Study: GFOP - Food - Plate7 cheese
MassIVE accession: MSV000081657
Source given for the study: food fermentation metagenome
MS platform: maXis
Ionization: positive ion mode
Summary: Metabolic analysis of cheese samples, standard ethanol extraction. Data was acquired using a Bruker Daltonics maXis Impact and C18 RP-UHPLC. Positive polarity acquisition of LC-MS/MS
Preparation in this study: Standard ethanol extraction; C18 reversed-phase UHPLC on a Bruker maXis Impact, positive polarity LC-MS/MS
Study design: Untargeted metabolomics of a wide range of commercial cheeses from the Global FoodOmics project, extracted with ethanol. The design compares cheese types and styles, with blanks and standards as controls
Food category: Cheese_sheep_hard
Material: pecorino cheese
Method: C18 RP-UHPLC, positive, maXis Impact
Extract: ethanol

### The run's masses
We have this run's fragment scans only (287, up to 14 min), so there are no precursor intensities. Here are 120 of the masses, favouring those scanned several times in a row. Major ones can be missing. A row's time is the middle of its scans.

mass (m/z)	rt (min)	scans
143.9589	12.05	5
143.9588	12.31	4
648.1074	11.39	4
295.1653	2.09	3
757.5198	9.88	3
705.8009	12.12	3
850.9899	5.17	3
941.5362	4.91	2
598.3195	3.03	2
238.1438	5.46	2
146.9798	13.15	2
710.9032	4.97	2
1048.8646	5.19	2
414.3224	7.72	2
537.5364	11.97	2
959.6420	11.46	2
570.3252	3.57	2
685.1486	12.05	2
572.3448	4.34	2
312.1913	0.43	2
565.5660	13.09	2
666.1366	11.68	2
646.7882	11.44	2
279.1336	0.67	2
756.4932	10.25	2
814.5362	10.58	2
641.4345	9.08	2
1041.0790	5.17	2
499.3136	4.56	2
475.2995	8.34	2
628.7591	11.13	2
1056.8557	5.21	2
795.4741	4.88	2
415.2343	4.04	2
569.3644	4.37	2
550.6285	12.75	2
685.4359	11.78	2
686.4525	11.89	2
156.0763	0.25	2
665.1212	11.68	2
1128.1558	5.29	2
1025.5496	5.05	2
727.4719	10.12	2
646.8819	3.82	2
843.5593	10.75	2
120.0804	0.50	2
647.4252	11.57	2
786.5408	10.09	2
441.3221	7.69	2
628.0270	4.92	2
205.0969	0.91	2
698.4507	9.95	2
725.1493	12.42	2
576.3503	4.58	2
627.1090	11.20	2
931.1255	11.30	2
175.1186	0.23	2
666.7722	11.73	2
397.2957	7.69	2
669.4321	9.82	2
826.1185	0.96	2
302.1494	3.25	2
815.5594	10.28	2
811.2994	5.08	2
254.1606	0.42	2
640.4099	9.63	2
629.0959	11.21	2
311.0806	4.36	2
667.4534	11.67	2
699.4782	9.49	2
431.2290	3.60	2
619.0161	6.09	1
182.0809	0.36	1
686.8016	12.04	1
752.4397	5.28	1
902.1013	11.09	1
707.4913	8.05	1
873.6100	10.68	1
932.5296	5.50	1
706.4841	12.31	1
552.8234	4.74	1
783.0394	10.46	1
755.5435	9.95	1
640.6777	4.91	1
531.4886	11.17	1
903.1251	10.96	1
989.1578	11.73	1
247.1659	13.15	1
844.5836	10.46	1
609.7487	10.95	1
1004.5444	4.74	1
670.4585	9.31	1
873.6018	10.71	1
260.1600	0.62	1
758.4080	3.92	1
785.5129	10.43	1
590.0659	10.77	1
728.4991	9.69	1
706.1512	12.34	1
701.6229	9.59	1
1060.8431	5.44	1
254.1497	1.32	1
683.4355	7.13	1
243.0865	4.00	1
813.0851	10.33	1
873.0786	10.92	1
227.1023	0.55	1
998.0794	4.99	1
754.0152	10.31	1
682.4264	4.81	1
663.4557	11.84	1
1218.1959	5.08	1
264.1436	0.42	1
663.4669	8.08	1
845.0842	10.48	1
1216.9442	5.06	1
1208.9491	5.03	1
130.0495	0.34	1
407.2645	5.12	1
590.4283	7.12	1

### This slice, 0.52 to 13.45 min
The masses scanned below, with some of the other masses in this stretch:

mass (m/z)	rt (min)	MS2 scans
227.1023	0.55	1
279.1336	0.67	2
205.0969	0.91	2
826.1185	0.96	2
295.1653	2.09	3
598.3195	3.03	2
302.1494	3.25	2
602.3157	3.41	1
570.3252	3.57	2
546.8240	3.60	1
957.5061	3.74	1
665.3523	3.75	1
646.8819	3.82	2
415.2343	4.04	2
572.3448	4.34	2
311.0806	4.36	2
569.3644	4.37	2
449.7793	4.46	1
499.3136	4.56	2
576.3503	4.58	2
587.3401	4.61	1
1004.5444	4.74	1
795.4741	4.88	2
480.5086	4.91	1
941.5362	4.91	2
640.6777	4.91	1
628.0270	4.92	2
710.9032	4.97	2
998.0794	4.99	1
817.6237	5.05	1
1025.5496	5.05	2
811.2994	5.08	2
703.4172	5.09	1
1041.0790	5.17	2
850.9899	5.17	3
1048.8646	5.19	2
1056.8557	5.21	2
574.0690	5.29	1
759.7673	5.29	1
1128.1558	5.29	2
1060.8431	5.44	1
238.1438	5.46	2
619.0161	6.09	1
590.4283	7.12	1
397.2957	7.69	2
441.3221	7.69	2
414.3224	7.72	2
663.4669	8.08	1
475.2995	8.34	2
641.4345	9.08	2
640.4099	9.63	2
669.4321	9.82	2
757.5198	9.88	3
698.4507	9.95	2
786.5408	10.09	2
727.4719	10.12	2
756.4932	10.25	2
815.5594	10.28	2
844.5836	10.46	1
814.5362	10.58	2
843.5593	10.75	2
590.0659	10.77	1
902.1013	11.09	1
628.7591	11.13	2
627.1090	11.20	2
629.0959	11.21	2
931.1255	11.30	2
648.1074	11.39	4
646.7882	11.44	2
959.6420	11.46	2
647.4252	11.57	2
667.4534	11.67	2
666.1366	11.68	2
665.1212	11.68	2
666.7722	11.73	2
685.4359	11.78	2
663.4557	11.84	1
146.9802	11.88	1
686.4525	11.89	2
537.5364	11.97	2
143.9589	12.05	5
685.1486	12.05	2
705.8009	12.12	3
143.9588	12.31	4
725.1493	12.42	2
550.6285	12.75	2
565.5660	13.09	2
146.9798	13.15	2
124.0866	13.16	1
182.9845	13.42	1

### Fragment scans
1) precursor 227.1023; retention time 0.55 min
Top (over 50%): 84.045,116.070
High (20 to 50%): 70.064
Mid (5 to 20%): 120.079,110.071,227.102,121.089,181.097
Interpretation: [M+H]+ of C10H14N2O4; a weak lead is PyroGlu-Pro, O=C1CCC(C(=O)N2CCCC2C(=O)O)N1 or something close to it. (p = 0.57).
Peak assignments: 70.064 C4H8N+ | 84.045 C4H6NO+ | 116.070 C5H10NO2+ | 181.097 C9H13N2O2+ loss of CH2O2 | 227.102 C10H15N2O4+ precursor

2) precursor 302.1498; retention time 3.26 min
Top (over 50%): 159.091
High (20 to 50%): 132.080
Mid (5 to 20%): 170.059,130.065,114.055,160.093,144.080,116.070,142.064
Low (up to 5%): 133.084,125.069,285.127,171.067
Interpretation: Likely trp-pro, NC(Cc1c[nH]c2ccccc12)C(=O)N1CCCC1C(=O)O or a close isomer (C16H19N3O3, [M+H]+). (p = 0.85). Likely class: Carboxylic acids and derivatives.
Peak assignments: 114.055 C5H8NO2+ | 116.070 C5H10NO2+ | 130.065 C9H8N+ | 132.080 C9H10N+ | 142.064 C10H8N+ | 144.080 C10H10N+ | 159.091 C10H11N2+ | 170.059 C11H8NO+

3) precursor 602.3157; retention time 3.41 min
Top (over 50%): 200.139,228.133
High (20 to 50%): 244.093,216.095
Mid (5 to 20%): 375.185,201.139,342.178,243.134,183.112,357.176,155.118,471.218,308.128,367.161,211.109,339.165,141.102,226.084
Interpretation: C25H44N7O10+; most likely C25H43N7O10 as [M+H]+. No structure assigned. A better scan would help confirm this. (p = 0.75).
Ranked candidates for C25H43N7O10 [M+H]+: 13% CC(C)CC(NC(=O)C(CC(C)C)NC(=O)C(CC(N)=O)NC(=O)C(CCC(=O)O)NC(=O)C(N)CC(N)=O)C(=O)O | 87% none of these
Peak assignments: 141.102 C7H13N2O+ | 155.118 C8H15N2O+ | 183.112 C9H15N2O2+ | 200.139 C9H18N3O2+ | 216.095 C6H12N6O3+• | 226.084 C10H8N7+ | 228.133 C10H18N3O3+ | 308.128 C19H18NO3+ | 367.161 C16H23N4O6+ | 471.218 C19H31N6O8+

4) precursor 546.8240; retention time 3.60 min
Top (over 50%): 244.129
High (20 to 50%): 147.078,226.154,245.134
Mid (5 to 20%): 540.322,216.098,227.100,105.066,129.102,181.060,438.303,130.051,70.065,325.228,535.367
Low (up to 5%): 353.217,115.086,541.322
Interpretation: Small ions: 129.102 C6H13N2O+, 70.065 C4H8N+.

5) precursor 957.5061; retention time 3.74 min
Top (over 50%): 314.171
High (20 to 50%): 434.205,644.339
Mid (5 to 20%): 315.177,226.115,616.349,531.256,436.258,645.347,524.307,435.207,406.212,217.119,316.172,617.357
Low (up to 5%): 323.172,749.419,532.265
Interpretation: C45H69N10O13+; most likely C45H68N10O13 as [M+H]+. No structure assigned. (p = 0.74).
Peak assignments: 217.119 C10H13N6+ | 316.172 C11H22N7O4+ | 436.258 C26H34N3O3+

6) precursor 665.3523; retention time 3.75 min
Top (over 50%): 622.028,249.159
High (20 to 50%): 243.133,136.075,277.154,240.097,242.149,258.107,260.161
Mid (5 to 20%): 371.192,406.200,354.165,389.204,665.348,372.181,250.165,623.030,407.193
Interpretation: C31H49N6O10+; most likely C31H48N6O10 as [M+H]+. No structure assigned. (p = 0.98).
Ranked candidates for C31H48N6O10 [M+H]+: 7% CC(C)CC(NC(=O)C(CCC(N)=O)NC(=O)C(CCC(=O)O)NC(=O)C(CC(C)C)NC(=O)C(N)Cc1ccc(O)cc1)C(=O)O (in silico) | 4% CCC(C)C(NC(=O)C(CCC(N)=O)NC(=O)C(CCC(=O)O)NC(=O)C(CC(C)C)NC(=O)C(N)Cc1ccc(O)cc1)C(=O)O (in silico) | 3% CCC(C)C(NC(=O)C(N)Cc1ccc(O)cc1)C(=O)NC(CCC(=O)O)C(=O)NC(CCC(N)=O)C(=O)NC(CC(C)C)C(=O)O (in silico) | 86% none of these
Peak assignments: 136.075 C8H10NO+ | 240.097 C10H14N3O4+ | 242.149 C11H20N3O3+ | 243.133 C11H19N2O4+ | 249.159 C14H21N2O2+ | 258.107 C10H16N3O5+ | 277.154 C15H21N2O3+ | 354.165 C16H24N3O6+ | 372.181 C21H26NO5+ | 665.348 C31H49N6O10+ precursor

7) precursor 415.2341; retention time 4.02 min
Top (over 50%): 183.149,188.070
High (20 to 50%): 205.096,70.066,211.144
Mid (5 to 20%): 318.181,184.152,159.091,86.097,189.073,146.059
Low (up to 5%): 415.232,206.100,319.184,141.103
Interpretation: C22H31N4O4+; most likely C22H30N4O4 as [M+H]+. No structure assigned. (p = 0.97).
Ranked candidates for C22H30N4O4 [M+H]+: 23% CC(C)CC(NC(=O)C1CCCN1)C(=O)NC(Cc1c[nH]c2ccccc12)C(=O)O | 10% CCC(C)C(NC(=O)C1CCCN1)C(=O)NC(Cc1c[nH]c2ccccc12)C(=O)O | 67% none of these
Peak assignments: 86.097 C5H12N+ | 146.059 C9H8NO+ | 159.091 C10H11N2+ | 183.149 C10H19N2O+ | 188.070 C11H10NO2+ | 205.096 C11H13N2O2+ | 211.144 C11H19N2O2+ | 318.181 C17H24N3O3+ loss of C5H7NO | 415.232 C22H31N4O4+ precursor

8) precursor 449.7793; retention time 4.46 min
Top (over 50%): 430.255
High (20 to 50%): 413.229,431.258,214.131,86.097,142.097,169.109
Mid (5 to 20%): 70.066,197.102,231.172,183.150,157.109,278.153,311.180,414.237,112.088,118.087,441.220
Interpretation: Small ions: 142.097 C6H12N3O+, 118.087 C5H12NO2+.

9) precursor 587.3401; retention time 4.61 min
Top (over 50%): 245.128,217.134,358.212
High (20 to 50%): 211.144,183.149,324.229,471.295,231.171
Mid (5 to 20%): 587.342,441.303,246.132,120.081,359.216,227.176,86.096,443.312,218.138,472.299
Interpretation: Small ions: 120.081 C8H10N+, 86.096 C5H12N+.

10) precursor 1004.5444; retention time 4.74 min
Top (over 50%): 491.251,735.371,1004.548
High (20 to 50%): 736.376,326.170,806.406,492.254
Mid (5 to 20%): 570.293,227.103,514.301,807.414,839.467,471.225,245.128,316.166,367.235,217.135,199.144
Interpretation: Ion formula probably C51H74N9O12+. (p = 0.58).
Peak assignments: 199.144 C10H19N2O2+ | 245.128 C14H17N2O2+ | 807.414 C43H59N4O11+ | 1004.548 C51H74N9O12+ precursor

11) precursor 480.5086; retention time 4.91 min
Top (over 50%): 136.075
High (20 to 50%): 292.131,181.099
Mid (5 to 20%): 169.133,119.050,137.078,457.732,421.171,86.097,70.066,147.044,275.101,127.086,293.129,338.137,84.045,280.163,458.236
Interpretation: Small ions: 127.086 C6H11N2O+, 84.045 C4H6NO+.

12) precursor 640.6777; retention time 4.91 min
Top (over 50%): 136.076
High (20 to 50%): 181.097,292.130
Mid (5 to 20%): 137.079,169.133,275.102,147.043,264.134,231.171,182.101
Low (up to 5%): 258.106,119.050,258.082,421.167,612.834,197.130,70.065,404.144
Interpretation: Small ions: 169.133 C9H17N2O+, 136.076 C8H10NO+. Commonly read as 136.076 (tyrosine immonium), though other structures fit.

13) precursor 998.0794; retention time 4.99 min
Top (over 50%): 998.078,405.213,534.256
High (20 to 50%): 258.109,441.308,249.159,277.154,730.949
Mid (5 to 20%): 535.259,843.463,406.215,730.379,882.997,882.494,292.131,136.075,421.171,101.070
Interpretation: Small ions: 101.070 C4H9N2O+.

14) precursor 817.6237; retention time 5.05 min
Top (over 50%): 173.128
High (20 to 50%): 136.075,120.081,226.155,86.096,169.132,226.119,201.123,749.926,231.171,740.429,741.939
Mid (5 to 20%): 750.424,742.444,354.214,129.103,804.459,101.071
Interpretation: Small ions: 173.128 C8H17N2O2+, 136.075 C8H10NO+, 129.103 C6H13N2O+, 120.081 C8H10N+, 101.071 C4H9N2O+, 86.096 C5H12N+. Commonly read as 136.075 (tyrosine immonium), 120.081 (phenylalanine immonium), 86.096 (leucine or isoleucine immonium), though other structures fit.

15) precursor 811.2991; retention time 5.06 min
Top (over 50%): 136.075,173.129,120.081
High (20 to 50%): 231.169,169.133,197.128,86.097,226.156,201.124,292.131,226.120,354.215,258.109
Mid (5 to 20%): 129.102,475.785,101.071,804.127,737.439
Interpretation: Small ions: 129.102 C6H13N2O+, 120.081 C8H10N+, 101.071 C4H9N2O+, 86.097 C5H12N+. Commonly read as 120.081 (phenylalanine immonium), 86.097 (leucine or isoleucine immonium), though other structures fit.

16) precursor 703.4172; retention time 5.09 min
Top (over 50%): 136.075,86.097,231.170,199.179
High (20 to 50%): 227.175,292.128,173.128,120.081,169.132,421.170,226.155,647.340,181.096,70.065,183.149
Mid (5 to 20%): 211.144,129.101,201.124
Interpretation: Small ions: 173.128 C8H17N2O2+, 136.075 C8H10NO+, 120.081 C8H10N+, 70.065 C4H8N+. Commonly read as 136.075 (tyrosine immonium), 120.081 (phenylalanine immonium), 70.065 (proline immonium), though other structures fit.

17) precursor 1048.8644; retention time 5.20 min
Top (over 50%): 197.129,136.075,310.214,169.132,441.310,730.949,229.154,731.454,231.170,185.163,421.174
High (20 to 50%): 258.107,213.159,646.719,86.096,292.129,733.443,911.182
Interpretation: Small ions: 136.075 C8H10NO+, 86.096 C5H12N+. Commonly read as 136.075 (tyrosine immonium), 86.096 (leucine or isoleucine immonium), though other structures fit.

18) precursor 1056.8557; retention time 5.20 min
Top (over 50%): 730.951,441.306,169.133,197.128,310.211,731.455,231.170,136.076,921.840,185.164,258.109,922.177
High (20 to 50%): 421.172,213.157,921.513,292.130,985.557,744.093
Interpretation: Small ions: 169.133 C9H17N2O+, 136.076 C8H10NO+. Commonly read as 136.076 (tyrosine immonium), though other structures fit.

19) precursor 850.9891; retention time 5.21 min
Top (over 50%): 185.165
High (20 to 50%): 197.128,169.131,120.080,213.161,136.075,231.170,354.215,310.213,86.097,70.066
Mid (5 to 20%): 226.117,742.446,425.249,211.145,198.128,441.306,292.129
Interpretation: Small ions: 136.075 C8H10NO+, 120.080 C8H10N+, 86.097 C5H12N+. Commonly read as 136.075 (tyrosine immonium), 120.080 (phenylalanine immonium), 86.097 (leucine or isoleucine immonium), though other structures fit.

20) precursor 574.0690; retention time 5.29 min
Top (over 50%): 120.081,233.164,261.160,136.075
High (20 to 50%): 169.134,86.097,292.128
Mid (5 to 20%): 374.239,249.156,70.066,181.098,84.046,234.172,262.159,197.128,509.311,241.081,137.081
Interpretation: Small ions: 169.134 C9H17N2O+, 136.075 C8H10NO+, 86.097 C5H12N+, 70.066 C4H8N+. Commonly read as 136.075 (tyrosine immonium), 86.097 (leucine or isoleucine immonium), 70.066 (proline immonium), though other structures fit.

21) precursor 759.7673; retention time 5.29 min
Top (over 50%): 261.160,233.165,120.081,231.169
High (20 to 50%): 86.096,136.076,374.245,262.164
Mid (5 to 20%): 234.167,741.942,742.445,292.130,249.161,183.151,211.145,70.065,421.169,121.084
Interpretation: Small ions: 136.076 C8H10NO+, 120.081 C8H10N+, 86.096 C5H12N+, 70.065 C4H8N+. Commonly read as 136.076 (tyrosine immonium), 120.081 (phenylalanine immonium), 86.096 (leucine or isoleucine immonium), though other structures fit. Ranked ion formulas (unconfirmed): C50H99N2O2+ 0.30.

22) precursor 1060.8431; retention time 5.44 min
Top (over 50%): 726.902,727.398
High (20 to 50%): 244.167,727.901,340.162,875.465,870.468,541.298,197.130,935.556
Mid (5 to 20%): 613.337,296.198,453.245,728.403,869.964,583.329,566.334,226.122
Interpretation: Unassigned.

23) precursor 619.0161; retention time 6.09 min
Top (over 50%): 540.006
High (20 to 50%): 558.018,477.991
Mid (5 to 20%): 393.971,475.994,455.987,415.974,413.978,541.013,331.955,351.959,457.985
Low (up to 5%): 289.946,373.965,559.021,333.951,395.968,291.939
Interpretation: Likely inorganic or metal-containing ion. (p = 0.80)

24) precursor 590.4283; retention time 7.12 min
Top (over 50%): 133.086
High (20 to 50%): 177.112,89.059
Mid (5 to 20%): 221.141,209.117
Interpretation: [M+NH4]+ of C31H56O9; best candidate, uncertain: CCCCCCCCCc1ccc(OCCOCCOCCOCCOCCOCCOCCOCCO)cc1. A better scan would help confirm this. (p = 0.61).
Ranked candidates for C31H56O9 [M+NH4]+: 61% CCCCCCCCCc1ccc(OCCOCCOCCOCCOCCOCCOCCOCCO)cc1 | 39% none of these
Peak assignments: 209.117 C12H17O3+

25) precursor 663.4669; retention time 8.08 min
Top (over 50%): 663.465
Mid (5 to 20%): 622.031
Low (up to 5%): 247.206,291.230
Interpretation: Ion formula probably C33H68NaO11+. Another ion of the same compound would help confirm this.

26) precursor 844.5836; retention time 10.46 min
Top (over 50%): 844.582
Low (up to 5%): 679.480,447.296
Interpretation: Ion formula probably C47H84NNaO8P+.
Peak assignments: 679.480 C41H69NaO4P+ | 844.582 C47H84NNaO8P+ precursor

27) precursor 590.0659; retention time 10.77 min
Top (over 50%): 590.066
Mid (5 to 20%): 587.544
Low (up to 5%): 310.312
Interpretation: Likely inorganic or metal-containing ion. A better scan would help confirm this. (p = 0.62)

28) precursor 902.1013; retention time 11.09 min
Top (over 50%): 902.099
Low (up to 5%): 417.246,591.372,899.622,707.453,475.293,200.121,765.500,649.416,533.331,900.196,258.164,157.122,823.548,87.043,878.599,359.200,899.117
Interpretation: Small ions: 87.043 C4H7O2+.

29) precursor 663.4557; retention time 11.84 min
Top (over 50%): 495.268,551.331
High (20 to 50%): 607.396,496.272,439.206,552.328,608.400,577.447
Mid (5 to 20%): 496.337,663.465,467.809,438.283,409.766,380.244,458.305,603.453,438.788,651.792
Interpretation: Composition C42H64O4P+; not identified further. A better scan would help confirm this.

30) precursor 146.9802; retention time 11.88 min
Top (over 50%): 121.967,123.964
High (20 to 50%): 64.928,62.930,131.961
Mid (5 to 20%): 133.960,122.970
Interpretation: Likely inorganic or metal-containing ion. (p = 0.80)

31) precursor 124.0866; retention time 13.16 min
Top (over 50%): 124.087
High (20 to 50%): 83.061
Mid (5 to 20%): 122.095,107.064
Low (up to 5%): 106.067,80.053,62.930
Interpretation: Composition C6H10N3+; not identified further.

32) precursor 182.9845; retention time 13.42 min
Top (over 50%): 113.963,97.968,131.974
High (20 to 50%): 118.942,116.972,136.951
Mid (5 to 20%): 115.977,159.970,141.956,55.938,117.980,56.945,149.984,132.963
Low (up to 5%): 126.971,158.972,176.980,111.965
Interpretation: Likely inorganic or metal-containing ion. (p = 0.80)

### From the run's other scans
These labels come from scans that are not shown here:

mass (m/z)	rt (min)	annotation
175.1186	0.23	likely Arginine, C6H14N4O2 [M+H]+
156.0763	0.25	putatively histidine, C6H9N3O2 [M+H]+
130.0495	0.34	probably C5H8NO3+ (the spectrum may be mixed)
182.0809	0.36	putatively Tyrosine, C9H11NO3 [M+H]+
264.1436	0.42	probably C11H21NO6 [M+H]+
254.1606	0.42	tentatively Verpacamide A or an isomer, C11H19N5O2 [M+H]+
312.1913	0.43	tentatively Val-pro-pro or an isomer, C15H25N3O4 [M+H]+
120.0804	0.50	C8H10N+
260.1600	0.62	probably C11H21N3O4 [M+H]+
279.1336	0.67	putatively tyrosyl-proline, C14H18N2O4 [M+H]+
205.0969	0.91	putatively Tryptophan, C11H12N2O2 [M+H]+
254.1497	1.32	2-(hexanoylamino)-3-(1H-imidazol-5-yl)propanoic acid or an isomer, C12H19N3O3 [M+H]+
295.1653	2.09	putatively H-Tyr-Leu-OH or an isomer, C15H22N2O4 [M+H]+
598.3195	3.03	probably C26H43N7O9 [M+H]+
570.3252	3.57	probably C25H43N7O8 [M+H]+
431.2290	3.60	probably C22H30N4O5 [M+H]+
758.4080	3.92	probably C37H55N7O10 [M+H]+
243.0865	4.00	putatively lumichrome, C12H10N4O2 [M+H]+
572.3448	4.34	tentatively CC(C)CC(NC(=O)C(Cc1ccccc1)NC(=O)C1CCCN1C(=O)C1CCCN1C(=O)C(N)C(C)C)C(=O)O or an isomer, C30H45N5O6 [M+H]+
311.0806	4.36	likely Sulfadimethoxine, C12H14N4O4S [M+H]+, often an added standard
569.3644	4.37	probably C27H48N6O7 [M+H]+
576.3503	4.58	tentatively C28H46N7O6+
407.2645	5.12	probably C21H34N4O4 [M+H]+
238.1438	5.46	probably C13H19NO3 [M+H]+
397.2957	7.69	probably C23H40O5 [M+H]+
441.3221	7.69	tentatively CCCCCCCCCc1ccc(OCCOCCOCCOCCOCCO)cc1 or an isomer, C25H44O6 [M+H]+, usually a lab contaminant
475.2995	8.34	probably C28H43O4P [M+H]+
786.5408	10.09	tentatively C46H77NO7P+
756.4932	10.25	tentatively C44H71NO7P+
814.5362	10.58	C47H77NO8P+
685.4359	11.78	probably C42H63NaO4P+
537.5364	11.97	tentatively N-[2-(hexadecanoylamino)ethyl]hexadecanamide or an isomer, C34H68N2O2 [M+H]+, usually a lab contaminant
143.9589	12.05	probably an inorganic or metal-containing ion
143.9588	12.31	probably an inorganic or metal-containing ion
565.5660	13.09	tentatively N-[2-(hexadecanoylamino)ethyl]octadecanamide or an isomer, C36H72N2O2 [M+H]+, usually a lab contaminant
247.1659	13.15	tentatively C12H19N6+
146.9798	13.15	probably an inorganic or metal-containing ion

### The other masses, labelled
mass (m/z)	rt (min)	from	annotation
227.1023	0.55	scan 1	tentatively PyroGlu-Pro or an isomer, C10H14N2O4 [M+H]+
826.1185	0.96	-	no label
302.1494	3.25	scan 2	likely trp-pro or an isomer, C16H19N3O3 [M+H]+
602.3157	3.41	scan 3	probably C25H43N7O10 [M+H]+
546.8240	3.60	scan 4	no label
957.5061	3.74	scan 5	probably C45H68N10O13 [M+H]+
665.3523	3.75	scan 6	probably C31H48N6O10 [M+H]+
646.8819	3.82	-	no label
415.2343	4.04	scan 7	probably C22H30N4O4 [M+H]+
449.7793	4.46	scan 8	no label
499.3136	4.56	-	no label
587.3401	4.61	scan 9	no label
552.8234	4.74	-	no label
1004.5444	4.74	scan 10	tentatively C51H74N9O12+
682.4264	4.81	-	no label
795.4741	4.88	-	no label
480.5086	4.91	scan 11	no label
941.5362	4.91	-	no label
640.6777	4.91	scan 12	no label
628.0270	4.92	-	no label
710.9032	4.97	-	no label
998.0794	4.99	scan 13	no label
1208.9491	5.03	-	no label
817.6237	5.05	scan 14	no label
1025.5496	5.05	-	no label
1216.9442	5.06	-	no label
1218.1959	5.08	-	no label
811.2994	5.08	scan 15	no label
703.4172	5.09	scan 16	no label
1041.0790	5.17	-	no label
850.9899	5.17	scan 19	no label
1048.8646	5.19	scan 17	no label
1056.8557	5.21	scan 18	no label
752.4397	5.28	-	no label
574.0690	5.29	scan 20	no label
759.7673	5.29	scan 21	no label
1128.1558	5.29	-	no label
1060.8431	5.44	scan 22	no label
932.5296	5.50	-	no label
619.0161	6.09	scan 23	probably an inorganic or metal-containing ion
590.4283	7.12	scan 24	tentatively CCCCCCCCCc1ccc(OCCOCCOCCOCCOCCOCCOCCOCCO)cc1, C31H56O9 [M+NH4]+, usually a lab contaminant
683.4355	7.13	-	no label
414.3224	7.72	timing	probably [M+NH4]+ of the molecule that gives 397.2957 (C23H40O5)
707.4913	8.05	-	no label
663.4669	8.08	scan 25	tentatively C33H68NaO11+
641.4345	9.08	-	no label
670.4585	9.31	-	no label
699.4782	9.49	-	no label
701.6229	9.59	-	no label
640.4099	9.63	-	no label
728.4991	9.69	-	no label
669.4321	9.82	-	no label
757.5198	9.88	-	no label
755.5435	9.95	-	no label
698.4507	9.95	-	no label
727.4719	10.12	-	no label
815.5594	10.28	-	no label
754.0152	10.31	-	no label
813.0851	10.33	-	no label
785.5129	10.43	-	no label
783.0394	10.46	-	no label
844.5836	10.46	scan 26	tentatively C47H84NNaO8P+
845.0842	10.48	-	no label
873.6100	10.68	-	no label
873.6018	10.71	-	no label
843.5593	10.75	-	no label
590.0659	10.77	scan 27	probably an inorganic or metal-containing ion
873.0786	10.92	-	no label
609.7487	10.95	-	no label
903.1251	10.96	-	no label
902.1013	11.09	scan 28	no label
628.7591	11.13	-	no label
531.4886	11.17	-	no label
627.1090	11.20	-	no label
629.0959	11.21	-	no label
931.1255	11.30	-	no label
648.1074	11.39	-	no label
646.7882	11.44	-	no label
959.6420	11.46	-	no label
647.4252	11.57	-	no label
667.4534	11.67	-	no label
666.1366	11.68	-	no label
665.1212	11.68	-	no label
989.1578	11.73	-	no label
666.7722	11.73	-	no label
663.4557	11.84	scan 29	probably C42H64O4P+
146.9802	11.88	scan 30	probably an inorganic or metal-containing ion
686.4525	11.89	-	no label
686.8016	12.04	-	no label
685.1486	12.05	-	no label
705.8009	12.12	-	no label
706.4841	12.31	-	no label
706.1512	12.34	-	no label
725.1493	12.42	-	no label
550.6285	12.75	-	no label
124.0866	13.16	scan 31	probably C6H10N3+
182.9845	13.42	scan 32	probably an inorganic or metal-containing ion

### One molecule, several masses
- At 7.69 min, 2 masses probably come from one molecule, C23H40O5: 397.2957 [M+H]+ and 414.3224 [M+NH4]+.